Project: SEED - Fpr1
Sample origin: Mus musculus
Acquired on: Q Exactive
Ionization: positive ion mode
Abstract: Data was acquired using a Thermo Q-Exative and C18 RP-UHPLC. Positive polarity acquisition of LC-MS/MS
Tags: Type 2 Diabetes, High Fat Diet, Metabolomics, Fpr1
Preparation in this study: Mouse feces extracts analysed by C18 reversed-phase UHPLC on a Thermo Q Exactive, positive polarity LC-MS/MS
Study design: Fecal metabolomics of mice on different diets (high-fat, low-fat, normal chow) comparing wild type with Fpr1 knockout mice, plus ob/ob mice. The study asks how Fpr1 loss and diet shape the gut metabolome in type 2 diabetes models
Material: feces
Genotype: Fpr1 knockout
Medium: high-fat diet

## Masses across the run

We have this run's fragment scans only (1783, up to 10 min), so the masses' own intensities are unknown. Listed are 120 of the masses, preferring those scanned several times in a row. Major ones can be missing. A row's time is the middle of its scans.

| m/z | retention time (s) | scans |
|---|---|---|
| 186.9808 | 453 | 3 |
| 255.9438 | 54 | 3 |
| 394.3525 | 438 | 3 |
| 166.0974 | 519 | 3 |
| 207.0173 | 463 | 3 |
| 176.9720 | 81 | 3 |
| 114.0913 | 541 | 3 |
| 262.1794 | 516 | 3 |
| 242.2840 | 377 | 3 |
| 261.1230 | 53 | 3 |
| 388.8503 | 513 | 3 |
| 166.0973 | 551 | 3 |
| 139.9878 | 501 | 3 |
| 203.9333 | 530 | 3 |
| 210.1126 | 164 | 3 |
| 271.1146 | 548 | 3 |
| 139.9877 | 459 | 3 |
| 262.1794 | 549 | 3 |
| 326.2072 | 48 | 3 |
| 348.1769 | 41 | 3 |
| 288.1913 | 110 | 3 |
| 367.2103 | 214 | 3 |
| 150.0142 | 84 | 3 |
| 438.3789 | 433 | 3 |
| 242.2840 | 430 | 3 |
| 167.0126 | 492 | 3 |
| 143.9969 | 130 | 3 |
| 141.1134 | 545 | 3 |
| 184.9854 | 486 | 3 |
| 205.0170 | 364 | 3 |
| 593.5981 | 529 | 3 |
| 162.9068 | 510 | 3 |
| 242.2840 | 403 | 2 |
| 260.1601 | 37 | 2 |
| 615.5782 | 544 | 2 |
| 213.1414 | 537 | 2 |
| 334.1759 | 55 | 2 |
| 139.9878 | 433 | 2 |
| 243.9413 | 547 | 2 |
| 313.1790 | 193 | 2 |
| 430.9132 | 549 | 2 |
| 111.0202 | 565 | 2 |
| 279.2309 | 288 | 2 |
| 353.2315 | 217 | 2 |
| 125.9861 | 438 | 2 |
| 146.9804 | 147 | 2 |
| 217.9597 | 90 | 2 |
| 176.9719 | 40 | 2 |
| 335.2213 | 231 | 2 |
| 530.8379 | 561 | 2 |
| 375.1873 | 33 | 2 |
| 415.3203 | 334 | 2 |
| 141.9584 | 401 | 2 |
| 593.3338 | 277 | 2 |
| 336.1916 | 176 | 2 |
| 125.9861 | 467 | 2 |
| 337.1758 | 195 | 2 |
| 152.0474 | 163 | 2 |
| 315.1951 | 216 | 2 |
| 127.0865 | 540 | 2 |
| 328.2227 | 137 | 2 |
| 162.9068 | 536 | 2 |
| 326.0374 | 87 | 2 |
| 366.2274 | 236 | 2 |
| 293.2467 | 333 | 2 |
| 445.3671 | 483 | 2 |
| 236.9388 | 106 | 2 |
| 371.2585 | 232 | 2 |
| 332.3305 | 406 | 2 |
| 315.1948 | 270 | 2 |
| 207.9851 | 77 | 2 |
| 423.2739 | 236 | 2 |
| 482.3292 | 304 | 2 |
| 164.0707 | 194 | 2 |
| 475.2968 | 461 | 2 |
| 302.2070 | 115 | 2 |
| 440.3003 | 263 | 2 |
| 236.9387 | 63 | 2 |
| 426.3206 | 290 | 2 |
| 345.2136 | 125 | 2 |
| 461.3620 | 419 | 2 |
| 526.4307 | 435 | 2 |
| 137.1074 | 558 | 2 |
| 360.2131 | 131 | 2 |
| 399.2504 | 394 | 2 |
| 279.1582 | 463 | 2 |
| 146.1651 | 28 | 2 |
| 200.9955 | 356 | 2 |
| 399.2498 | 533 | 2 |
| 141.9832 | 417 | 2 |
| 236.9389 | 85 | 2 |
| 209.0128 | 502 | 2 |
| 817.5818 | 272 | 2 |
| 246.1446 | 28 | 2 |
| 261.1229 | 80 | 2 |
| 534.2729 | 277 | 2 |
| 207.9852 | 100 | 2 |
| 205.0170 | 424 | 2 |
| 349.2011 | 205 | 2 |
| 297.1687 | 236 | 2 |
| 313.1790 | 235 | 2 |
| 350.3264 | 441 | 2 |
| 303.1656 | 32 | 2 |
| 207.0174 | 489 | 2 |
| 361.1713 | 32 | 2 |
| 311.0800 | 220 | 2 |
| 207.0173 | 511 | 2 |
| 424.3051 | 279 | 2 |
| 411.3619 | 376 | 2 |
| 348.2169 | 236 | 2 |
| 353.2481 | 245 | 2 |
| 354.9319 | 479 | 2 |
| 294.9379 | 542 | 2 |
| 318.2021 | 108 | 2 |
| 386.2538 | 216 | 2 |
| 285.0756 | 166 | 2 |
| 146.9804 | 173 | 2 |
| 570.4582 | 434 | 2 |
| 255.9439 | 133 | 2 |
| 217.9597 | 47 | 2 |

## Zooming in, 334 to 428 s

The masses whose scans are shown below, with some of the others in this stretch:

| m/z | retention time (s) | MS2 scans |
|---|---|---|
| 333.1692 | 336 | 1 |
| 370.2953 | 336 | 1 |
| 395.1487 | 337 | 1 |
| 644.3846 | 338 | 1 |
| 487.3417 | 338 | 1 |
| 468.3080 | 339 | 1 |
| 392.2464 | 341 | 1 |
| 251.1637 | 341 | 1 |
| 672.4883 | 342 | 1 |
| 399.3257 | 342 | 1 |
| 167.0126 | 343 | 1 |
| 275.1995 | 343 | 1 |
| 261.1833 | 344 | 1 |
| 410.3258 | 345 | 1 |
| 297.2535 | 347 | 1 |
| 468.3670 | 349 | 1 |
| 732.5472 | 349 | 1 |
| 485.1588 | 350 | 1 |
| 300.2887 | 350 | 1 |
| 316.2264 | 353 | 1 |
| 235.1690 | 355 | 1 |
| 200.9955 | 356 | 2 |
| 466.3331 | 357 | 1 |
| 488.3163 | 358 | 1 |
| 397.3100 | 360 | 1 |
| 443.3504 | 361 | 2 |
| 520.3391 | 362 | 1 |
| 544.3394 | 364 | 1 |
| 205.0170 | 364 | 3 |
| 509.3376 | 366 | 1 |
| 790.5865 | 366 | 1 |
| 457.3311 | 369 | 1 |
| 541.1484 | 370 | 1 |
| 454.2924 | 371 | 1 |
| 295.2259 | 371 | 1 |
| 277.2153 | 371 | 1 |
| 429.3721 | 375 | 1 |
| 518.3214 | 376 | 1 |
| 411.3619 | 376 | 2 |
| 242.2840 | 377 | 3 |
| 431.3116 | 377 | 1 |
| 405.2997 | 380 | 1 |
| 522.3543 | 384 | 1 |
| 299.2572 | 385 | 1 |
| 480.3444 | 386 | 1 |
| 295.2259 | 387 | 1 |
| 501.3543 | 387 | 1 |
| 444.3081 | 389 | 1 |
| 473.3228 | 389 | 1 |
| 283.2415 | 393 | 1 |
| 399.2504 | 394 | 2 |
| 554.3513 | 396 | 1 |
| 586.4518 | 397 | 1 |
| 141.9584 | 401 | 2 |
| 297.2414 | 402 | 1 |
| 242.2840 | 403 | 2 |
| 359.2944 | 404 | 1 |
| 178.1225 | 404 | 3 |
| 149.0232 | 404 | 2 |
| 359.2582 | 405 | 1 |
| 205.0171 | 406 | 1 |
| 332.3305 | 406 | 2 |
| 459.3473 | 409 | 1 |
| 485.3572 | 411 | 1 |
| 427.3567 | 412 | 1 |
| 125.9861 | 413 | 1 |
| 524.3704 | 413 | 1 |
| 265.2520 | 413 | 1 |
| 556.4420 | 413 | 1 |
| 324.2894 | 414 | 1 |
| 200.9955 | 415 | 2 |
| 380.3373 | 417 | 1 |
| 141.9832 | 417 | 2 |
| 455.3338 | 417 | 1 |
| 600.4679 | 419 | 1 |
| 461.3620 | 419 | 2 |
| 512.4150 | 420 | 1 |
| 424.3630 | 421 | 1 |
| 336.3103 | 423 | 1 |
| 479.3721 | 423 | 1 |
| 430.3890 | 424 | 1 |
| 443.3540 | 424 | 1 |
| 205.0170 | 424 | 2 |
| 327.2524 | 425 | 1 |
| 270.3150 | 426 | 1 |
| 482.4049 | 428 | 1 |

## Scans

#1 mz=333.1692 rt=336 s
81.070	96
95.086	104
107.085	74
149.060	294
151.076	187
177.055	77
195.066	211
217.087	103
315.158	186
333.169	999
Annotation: Best ion formula, uncertain: C19H25O5+.
Peak formulas, by exact mass:
333.169 = C19H25O5+ precursor
315.158 = C19H23O4+
217.087 = C13H13O3+
195.066 = C10H11O4+
177.055 = C10H9O3+
151.076 = C9H11O2+
149.060 = C9H9O2+
107.085 = C8H11+
95.086 = C7H11+
81.070 = C6H9+

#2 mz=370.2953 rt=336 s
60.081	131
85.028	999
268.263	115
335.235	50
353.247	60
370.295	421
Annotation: Lipid: CAR 14:1 (C21H39NO4, [M+H]+).
Peak formulas, by exact mass:
370.295 = C21H40NO4+ precursor
268.263 = C17H34NO+
85.028 = C4H5O2+
60.081 = C3H10N+

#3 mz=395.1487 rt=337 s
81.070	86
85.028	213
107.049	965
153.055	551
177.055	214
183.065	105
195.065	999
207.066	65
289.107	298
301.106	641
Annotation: [M+H]+ of C23H22O6; best candidate, uncertain: COc1cc(O)c(Cc2ccccc2O)c(O)c1C(=O)CCc1ccc(O)cc1. Likely class: Diarylheptanoids.
Ranked candidates for C23H22O6 [M+H]+:
COc1cc(O)c(Cc2ccccc2O)c(O)c1C(=O)CCc1ccc(O)cc1: 0.57
other: 0.43
Peak formulas, by exact mass:
301.106 = C17H17O5+
289.107 = C16H17O5+
207.066 = C11H11O4+
195.065 = C10H11O4+
183.065 = C9H11O4+
177.055 = C10H9O3+
153.055 = C8H9O3+
107.049 = C7H7O+
85.028 = C4H5O2+
81.070 = C6H9+

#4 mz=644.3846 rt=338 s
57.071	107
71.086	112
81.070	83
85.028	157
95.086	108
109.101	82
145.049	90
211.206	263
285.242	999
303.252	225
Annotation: Best ion formula, uncertain: C29H58NO14+.
Peak formulas, by exact mass:
303.252 = C17H35O4+
285.242 = C17H33O3+
211.206 = C14H27O+
145.049 = C6H9O4+
109.101 = C8H13+
95.086 = C7H11+
85.028 = C4H5O2+
81.070 = C6H9+
71.086 = C5H11+
57.071 = C4H9+

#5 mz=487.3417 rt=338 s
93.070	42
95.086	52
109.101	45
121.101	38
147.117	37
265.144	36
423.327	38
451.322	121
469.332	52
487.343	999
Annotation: The ion is C30H47O5+. Likely class: Prenol lipids.
Peak formulas, by exact mass:
487.343 = C30H47O5+ precursor
469.332 = C30H45O4+
451.322 = C30H43O3+
423.327 = C29H43O2+
265.144 = C15H21O4+
147.117 = C11H15+
121.101 = C9H13+
109.101 = C8H13+
95.086 = C7H11+
93.070 = C7H9+

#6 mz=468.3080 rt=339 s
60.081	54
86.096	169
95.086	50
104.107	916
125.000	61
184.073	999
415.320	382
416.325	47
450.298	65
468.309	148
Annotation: Lipid: LPC 14:0 (C22H46NO7P, [M+H]+).
Peak formulas, by exact mass:
468.309 = C22H47NO7P+ precursor
450.298 = C22H45NO6P+
184.073 = C5H15NO4P+
125.000 = C2H6O4P+
104.107 = C5H14NO+
95.086 = C7H11+
86.096 = C5H12N+
60.081 = C3H10N+

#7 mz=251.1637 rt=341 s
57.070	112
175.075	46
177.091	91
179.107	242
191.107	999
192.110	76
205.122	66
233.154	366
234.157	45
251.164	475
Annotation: Likely formula C15H22O3 ([M+H]+, ion C15H23O3+).
Peak formulas, by exact mass:
251.164 = C15H23O3+ precursor
233.154 = C15H21O2+
205.122 = C13H17O2+
191.107 = C12H15O2+
179.107 = C11H15O2+
177.091 = C11H13O2+
57.070 = C4H9+

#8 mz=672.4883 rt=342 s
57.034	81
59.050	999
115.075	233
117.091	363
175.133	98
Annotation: Likely formula C33H66O12 ([M+NH4]+, ion C33H70NO12+). Likely class: Organooxygen compounds.
Ranked candidates for C33H66O12 [M+NH4]+:
CC(O)COC(C)COC(C)COC(C)COC(C)COC(C)COC(C)COC(C)COC(C)COC(C)COCC1CO1 (in silico): 0.08
CC(CO)OCC(C)OCC(C)OCC(C)OCC(C)OCC(C)OCC(C)OCC(C)OCC(C)OCC(C)OCC1CO1 (in silico): 0.03
other: 0.89
Peak formulas, by exact mass:
175.133 = C9H19O3+
117.091 = C6H13O2+
115.075 = C6H11O2+
59.050 = C3H7O+
57.034 = C3H5O+

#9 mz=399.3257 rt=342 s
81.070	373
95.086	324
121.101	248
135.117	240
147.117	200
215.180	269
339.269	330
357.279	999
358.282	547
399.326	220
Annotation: The ion is C27H43O2+.
Peak formulas, by exact mass:
399.326 = C27H43O2+ precursor
357.279 = C24H37O2+
339.269 = C24H35O+
215.180 = C16H23+
147.117 = C11H15+
135.117 = C10H15+
121.101 = C9H13+
95.086 = C7H11+
81.070 = C6H9+

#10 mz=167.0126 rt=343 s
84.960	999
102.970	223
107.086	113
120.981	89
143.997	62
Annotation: Reads as inorganic or metal-containing ion.

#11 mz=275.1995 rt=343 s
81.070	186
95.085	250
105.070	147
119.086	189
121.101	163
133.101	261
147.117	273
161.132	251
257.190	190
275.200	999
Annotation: The ion is C18H27O2+. Likely class: Fatty Acyls.
Peak formulas, by exact mass:
275.200 = C18H27O2+ precursor
257.190 = C18H25O+
161.132 = C12H17+
147.117 = C11H15+
133.101 = C10H13+
121.101 = C9H13+
119.086 = C9H11+
105.070 = C8H9+
95.085 = C7H11+
81.070 = C6H9+

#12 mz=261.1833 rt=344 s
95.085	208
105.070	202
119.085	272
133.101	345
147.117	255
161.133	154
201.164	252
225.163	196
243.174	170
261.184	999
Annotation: Losses from the precursor: 2 H2O to 225.163, C2H4O2 to 201.164. Small ions: 161.133 C12H17+, 147.117 C11H15+, 133.101 C10H13+, 119.085 C9H11+, 105.070 C8H9+, 95.085 C7H11+.

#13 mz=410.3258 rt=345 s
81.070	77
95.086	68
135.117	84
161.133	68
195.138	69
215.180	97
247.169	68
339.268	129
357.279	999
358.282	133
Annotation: Level 2: Deoxycholic acid | C24H40O4 | [M+NH4]+ | CC(CCC(=O)O)C1CCC2C3CCC4CC(O)CCC4(C)C3CC(O)C12C The isomer ChenoDeoxyCholic acid (CC(CCC(=O)O)C1CCC2C3C(O)CC4CC(O)CCC4(C)C3CCC12C) fits about as well.
Peak formulas, by exact mass:
357.279 = C24H37O2+
339.268 = C24H35O+
215.180 = C16H23+
195.138 = C12H19O2+
161.133 = C12H17+
135.117 = C10H15+
95.086 = C7H11+
81.070 = C6H9+

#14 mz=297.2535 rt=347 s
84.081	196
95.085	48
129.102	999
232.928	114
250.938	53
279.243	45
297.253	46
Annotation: The ion is C17H33N2O2+. Likely class: Carboxylic acids and derivatives.
Peak formulas, by exact mass:
297.253 = C17H33N2O2+ precursor
279.243 = C17H31N2O+
129.102 = C6H13N2O+
95.085 = C7H11+
84.081 = C5H10N+

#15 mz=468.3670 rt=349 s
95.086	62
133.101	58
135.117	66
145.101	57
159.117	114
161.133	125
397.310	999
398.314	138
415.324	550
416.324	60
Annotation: [M+NH4]+ of C27H46O5; best candidate, uncertain: trihydroxycholestanoic acid, CC(CCCC(C)C1CCC2C3C(O)CC4CC(O)CCC4(C)C3CC(O)C12C)C(=O)O.
Ranked candidates for C27H46O5 [M+NH4]+:
trihydroxycholestanoic acid, CC(CCCC(C)C1CCC2C3C(O)CC4CC(O)CCC4(C)C3CC(O)C12C)C(=O)O: 0.68
CC(CCCC(C)C1CC(O)C2C3C(O)CC4CC(O)CCC4(C)C3CCC12C)C(=O)O: 0.03
other: 0.29
Peak formulas, by exact mass:
397.310 = C27H41O2+
161.133 = C12H17+
159.117 = C12H15+
145.101 = C11H13+
135.117 = C10H15+
133.101 = C10H13+
95.086 = C7H11+

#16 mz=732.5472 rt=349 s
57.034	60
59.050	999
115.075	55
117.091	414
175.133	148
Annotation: Best structure, with high confidence: PPG (12), CC(O)COC(C)COC(C)COC(C)COC(C)COC(C)COC(C)COC(C)COC(C)COC(C)COC(C)COC(C)CO (C36H74O13, [M+NH4]+). Likely class: Organooxygen compounds.
Ranked candidates for C36H74O13 [M+NH4]+:
PPG (12), CC(O)COC(C)COC(C)COC(C)COC(C)COC(C)COC(C)COC(C)COC(C)COC(C)COC(C)COC(C)CO: 0.95
other: 0.05
Peak formulas, by exact mass:
175.133 = C9H19O3+
117.091 = C6H13O2+
115.075 = C6H11O2+
59.050 = C3H7O+
57.034 = C3H5O+

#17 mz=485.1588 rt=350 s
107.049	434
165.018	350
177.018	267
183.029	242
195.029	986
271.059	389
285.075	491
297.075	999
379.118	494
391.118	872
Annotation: Likely formula C29H24O7 ([M+H]+, ion C29H25O7+). Likely class: Diarylheptanoids.
Peak formulas, by exact mass:
391.118 = C23H19O6+
379.118 = C22H19O6+
297.075 = C17H13O5+
285.075 = C16H13O5+
271.059 = C15H11O5+
195.029 = C9H7O5+
183.029 = C8H7O5+
177.018 = C9H5O4+
165.018 = C8H5O4+
107.049 = C7H7O+

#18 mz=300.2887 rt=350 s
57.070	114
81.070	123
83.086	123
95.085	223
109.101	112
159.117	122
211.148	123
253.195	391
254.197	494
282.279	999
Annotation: The ion is C18H38NO2+.
Peak formulas, by exact mass:
282.279 = C18H36NO+
109.101 = C8H13+
95.085 = C7H11+
83.086 = C6H11+
81.070 = C6H9+
57.070 = C4H9+

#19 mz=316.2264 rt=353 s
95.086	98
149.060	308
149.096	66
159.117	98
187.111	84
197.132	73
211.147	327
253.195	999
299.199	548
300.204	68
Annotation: The ion is C20H30NO2+.
Peak formulas, by exact mass:
299.199 = C20H27O2+
253.195 = C19H25+
211.147 = C16H19+
197.132 = C15H17+
187.111 = C13H15O+
159.117 = C12H15+
149.096 = C10H13O+
149.060 = C9H9O2+
95.086 = C7H11+

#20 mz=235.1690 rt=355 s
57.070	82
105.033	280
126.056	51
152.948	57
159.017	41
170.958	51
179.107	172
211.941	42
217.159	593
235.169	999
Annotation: Likely formula C15H22O2 ([M+H]+, ion C15H23O2+).
Ranked candidates for C15H22O2 [M+H]+:
3,5-Di-tert-butylbenzoic acid, CC(C)(C)c1cc(C(=O)O)cc(C(C)(C)C)c1: 0.08
3,5-Di-tert-butylsalicylaldehyde, CC(C)(C)c1cc(C=O)c(O)c(C(C)(C)C)c1: 0.03
other: 0.89
Peak formulas, by exact mass:
235.169 = C15H23O2+ precursor
217.159 = C15H21O+
179.107 = C11H15O2+
105.033 = C7H5O+
57.070 = C4H9+

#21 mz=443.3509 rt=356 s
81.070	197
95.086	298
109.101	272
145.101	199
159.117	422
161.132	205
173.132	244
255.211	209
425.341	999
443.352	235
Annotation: The ion is C29H47O3+. Likely class: Steroids and steroid derivatives.
Peak formulas, by exact mass:
443.352 = C29H47O3+ precursor
425.341 = C29H45O2+
255.211 = C19H27+
173.132 = C13H17+
161.132 = C12H17+
159.117 = C12H15+
145.101 = C11H13+
109.101 = C8H13+
95.086 = C7H11+
81.070 = C6H9+

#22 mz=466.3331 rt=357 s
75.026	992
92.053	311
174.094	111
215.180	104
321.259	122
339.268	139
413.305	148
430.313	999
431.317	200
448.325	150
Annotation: Likely formula C27H47NO3S ([M+H]+, ion C27H48NO3S+). Likely class: Steroids and steroid derivatives.
Ranked candidates for C27H47NO3S [M+H]+:
CSCCNC(=O)CCC(C)C1CCC2C3CCC4CC(O)CCC4(C)C3CC(O)C12C: 0.43
CSCCNC(=O)CCC(C)C1CCC2C3C(O)CC4CC(O)CCC4(C)C3CCC12C: 0.19
other: 0.38
Peak formulas, by exact mass:
448.325 = C27H46NO2S+
430.313 = C27H44NOS+
339.268 = C24H35O+
321.259 = C24H33+
215.180 = C16H23+
174.094 = C8H16NOS+
92.053 = C3H10NS+
75.026 = C3H7S+

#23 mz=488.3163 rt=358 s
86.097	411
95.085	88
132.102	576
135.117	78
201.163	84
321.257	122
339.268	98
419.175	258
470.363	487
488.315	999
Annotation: Appears at about the same time as scan 22, and the two masses fit one molecule, C27H47NO3S, as [M+H]+ there and [M+Na]+ here. [M+Na]+ of C27H47NO3S; a weak lead is CSCCNC(=O)CCC(C)C1CCC2C3CCC4CC(O)CCC4(C)C3CC(O)C12C or something close to it. Another ion of the same compound would help confirm this.
Peak formulas, by exact mass:
488.315 = C27H47NNaO3S+ precursor
135.117 = C10H15+
132.102 = C6H14NO2+
95.085 = C7H11+
86.097 = C5H12N+

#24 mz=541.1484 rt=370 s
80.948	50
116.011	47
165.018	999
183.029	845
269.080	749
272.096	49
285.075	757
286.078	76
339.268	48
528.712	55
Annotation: Likely formula C31H24O9 ([M+H]+, ion C31H25O9+).
Peak formulas, by exact mass:
285.075 = C16H13O5+
269.080 = C16H13O4+
183.029 = C8H7O5+
165.018 = C8H5O4+

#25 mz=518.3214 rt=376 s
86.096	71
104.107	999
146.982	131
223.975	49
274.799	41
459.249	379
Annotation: Likely the lipid LPC 16:0 (C24H50NO7P, [M+Na]+).
Peak formulas, by exact mass:
459.249 = C21H41NaO7P+
146.982 = C2H5NaO4P+
104.107 = C5H14NO+
86.096 = C5H12N+

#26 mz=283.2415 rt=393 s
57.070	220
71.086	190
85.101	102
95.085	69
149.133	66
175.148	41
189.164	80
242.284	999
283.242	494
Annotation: The ion is C21H31+. Another ion of the same compound would help confirm this.

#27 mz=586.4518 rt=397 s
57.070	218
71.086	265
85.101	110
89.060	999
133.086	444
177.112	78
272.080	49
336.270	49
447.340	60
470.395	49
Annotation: [M+NH4]+ of C29H60O10; a weak lead is CCCCCCCCCCCOCCOCCOCCOCCOCCOCCOCCOCCOCCO or something close to it.
Peak formulas, by exact mass:
177.112 = C8H17O4+
133.086 = C6H13O3+
89.060 = C4H9O2+
85.101 = C6H13+
71.086 = C5H11+
57.070 = C4H9+

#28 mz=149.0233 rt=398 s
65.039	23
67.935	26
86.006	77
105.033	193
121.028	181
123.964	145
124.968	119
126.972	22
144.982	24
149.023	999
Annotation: The ion is C8H5O3+.

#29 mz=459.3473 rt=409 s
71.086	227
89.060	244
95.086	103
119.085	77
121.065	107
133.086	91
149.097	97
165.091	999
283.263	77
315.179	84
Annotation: Likely formula C29H46O4 ([M+H]+, ion C29H47O4+). Likely class: Prenol lipids.
Peak formulas, by exact mass:
283.263 = C18H35O2+
165.091 = C10H13O2+
149.097 = C10H13O+
121.065 = C8H9O+
119.085 = C9H11+
95.086 = C7H11+
71.086 = C5H11+

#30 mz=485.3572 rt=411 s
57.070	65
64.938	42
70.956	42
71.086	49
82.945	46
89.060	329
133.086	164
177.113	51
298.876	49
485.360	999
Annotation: Formula candidates: C26H49N2O6+, score 0.18. Small ions: 89.060 C4H9O2+, 71.086 C5H11+, 57.070 C4H9+. Often a marker: 89.060 (polyethylene glycol unit); isomers are possible.

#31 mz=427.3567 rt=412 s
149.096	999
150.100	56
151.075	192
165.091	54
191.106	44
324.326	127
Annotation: Likely formula C29H46O2 ([M+H]+, ion C29H47O2+). Likely class: Prenol lipids.
Ranked candidates for C29H46O2 [M+H]+:
CC(C)=CCCC(C)=CCCC(C)CCCC1(C)CCc2c(C)c(O)c(C)c(C)c2O1: 0.43
CC(C)=CCCC(C)=CCCC(C)=CCCC(C)CCc1c(C)c(O)c(C)c(C)c1O: 0.11
other: 0.46
Peak formulas, by exact mass:
191.106 = C12H15O2+
165.091 = C10H13O2+
151.075 = C9H11O2+
149.096 = C10H13O+

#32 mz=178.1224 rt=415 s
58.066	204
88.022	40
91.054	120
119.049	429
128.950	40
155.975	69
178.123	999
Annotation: Likely formula C11H16NO ([M]+, ion C11H16NO+). This scan alone may not settle the call.
Ranked candidates for C11H16NO [M]+:
(2-formylphenyl)methyl-trimethylazanium, C[N+](C)(C)Cc1ccccc1C=O: 0.31
trimethyl(phenacyl)azanium, C[N+](C)(C)CC(=O)c1ccccc1: 0.12
(3-formylphenyl)methyl-trimethylazanium, C[N+](C)(C)Cc1cccc(C=O)c1: 0.11
(4-formylphenyl)methyl-trimethylazanium, C[N+](C)(C)Cc1ccc(C=O)cc1: 0.09
other: 0.37
Peak formulas, by exact mass:
178.123 = C11H16NO+ precursor
119.049 = C8H7O+
91.054 = C7H7+
58.066 = C3H8N+

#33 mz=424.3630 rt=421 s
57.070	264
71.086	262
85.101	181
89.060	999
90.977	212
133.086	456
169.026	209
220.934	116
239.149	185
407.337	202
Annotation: [M+NH4]+ of C22H46O6; a weak lead is Laureth-5, CCCCCCCCCCCCOCCOCCOCCOCCOCCO or something close to it. Likely class: Organooxygen compounds.
Peak formulas, by exact mass:
407.337 = C22H47O6+
239.149 = C10H23O6+
85.101 = C6H13+
71.086 = C5H11+
57.070 = C4H9+

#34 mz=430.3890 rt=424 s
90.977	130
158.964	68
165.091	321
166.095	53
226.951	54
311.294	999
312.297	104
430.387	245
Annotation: [M]+ of C25H52NO4; a weak lead is bis(2-hydroxyethyl)-methyl-(2-octadecanoyloxyethyl)azanium, CCCCCCCCCCCCCCCCCC(=O)OCC[N+](C)(CCO)CCO or something close to it.
Peak formulas, by exact mass:
430.387 = C25H52NO4+ precursor
311.294 = C20H39O2+
165.091 = C10H13O2+

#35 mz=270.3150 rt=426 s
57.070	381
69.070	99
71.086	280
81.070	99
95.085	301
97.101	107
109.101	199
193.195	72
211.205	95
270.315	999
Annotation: The ion is C18H40N+.

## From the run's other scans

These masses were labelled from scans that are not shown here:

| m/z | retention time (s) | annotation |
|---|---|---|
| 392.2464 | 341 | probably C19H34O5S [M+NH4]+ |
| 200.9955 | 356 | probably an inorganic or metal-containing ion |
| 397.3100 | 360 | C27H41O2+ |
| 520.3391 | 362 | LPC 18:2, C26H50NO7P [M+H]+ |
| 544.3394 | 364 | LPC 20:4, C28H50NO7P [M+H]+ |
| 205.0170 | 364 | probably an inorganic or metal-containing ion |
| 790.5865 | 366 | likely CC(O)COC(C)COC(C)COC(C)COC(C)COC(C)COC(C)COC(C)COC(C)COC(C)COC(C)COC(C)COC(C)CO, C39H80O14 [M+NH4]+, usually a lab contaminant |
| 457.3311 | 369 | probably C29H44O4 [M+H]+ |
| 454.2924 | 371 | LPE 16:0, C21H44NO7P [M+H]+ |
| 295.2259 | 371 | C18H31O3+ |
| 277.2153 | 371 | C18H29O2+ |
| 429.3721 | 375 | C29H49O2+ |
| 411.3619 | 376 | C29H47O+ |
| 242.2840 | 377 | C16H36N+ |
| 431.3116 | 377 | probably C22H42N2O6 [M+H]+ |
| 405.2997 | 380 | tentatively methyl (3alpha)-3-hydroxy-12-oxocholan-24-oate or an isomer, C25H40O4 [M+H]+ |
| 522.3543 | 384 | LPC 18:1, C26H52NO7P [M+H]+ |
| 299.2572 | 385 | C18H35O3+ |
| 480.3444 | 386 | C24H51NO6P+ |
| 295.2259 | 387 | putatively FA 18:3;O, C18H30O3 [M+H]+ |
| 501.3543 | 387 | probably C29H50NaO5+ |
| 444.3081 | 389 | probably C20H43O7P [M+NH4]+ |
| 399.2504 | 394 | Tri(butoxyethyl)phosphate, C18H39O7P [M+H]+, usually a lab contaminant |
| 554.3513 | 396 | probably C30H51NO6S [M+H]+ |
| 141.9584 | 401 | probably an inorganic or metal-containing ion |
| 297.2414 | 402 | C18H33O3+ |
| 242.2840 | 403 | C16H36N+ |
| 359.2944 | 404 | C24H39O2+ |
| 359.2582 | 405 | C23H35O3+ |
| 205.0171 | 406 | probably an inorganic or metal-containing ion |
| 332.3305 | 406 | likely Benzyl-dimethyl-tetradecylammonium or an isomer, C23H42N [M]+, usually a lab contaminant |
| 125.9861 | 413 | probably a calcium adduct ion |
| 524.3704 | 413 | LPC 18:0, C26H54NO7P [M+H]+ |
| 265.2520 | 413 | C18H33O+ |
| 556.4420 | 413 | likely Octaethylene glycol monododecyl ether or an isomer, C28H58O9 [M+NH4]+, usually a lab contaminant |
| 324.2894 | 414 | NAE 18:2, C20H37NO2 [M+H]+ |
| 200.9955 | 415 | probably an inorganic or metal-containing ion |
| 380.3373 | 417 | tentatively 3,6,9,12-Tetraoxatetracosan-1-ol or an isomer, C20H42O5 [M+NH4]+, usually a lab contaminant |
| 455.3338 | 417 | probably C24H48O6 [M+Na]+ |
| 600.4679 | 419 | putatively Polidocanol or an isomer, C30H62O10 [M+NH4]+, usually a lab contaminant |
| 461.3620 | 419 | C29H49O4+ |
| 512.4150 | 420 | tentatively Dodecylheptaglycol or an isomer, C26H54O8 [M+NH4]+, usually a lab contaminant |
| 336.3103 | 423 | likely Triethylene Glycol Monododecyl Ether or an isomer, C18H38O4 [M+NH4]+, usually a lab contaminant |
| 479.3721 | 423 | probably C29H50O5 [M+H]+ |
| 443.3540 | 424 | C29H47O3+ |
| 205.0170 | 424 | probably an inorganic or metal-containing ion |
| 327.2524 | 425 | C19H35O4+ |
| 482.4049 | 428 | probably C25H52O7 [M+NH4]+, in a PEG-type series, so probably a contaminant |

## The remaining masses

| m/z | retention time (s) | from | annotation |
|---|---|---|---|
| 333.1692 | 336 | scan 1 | tentatively C19H25O5+ |
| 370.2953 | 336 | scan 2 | CAR 14:1, C21H39NO4 [M+H]+ |
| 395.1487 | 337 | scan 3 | tentatively COc1cc(O)c(Cc2ccccc2O)c(O)c1C(=O)CCc1ccc(O)cc1, C23H22O6 [M+H]+ |
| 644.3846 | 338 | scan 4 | tentatively C29H58NO14+ |
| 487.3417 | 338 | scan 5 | C30H47O5+ |
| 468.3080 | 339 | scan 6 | LPC 14:0, C22H46NO7P [M+H]+ |
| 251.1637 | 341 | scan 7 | probably C15H22O3 [M+H]+ |
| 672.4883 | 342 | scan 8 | probably C33H66O12 [M+NH4]+ |
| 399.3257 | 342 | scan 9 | C27H43O2+ |
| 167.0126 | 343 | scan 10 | probably an inorganic or metal-containing ion |
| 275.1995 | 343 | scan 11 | C18H27O2+ |
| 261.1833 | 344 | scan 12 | unlabelled |
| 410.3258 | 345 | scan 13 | putatively Deoxycholic acid or an isomer, C24H40O4 [M+NH4]+ |
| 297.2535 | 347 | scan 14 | C17H33N2O2+ |
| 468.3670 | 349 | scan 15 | tentatively trihydroxycholestanoic acid, C27H46O5 [M+NH4]+ |
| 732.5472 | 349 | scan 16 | PPG (12), C36H74O13 [M+NH4]+, usually a lab contaminant |
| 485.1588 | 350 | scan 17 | probably C29H24O7 [M+H]+ |
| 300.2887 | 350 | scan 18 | C18H38NO2+ |
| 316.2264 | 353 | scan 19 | C20H30NO2+ |
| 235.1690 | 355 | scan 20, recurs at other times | probably C15H22O2 [M+H]+ (perhaps background, or a peak's tail) |
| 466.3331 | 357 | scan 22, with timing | probably [M+H]+ of the molecule that gives 488.3163 (C27H47NO3S) |
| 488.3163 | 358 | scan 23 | tentatively CSCCNC(=O)CCC(C)C1CCC2C3CCC4CC(O)CCC4(C)C3CC(O)C12C or an isomer, C27H47NO3S [M+Na]+ |
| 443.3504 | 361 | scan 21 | C29H47O3+ |
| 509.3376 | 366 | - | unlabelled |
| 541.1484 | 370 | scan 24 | probably C31H24O9 [M+H]+ |
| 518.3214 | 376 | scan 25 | likely LPC 16:0, C24H50NO7P [M+Na]+ |
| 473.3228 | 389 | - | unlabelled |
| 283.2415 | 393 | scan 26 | probably C21H31+ |
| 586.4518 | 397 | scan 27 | tentatively CCCCCCCCCCCOCCOCCOCCOCCOCCOCCOCCOCCOCCO or an isomer, C29H60O10 [M+NH4]+, usually a lab contaminant |
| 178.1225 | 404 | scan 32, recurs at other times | probably C11H16NO [M]+ (perhaps background, or a peak's tail) |
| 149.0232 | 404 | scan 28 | probably C8H5O3+ |
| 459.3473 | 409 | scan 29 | probably C29H46O4 [M+H]+ |
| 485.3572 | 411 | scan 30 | unlabelled |
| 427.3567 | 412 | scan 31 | probably C29H46O2 [M+H]+ |
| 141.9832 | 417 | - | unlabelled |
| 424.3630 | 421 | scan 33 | tentatively Laureth-5 or an isomer, C22H46O6 [M+NH4]+, usually a lab contaminant |
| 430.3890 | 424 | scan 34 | tentatively bis(2-hydroxyethyl)-methyl-(2-octadecanoyloxyethyl)azanium or an isomer, C25H52NO4 [M]+, usually a lab contaminant |
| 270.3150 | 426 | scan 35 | probably C18H40N+ |

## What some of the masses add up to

- At 358 s, 2 masses probably come from one molecule, tentatively CSCCNC(=O)CCC(C)C1CCC2C3CCC4CC(O)CCC4(C)C3CC(O)C12C or an isomer (C27H47NO3S): 488.3163 [M+Na]+ and 466.3331 [M+H]+.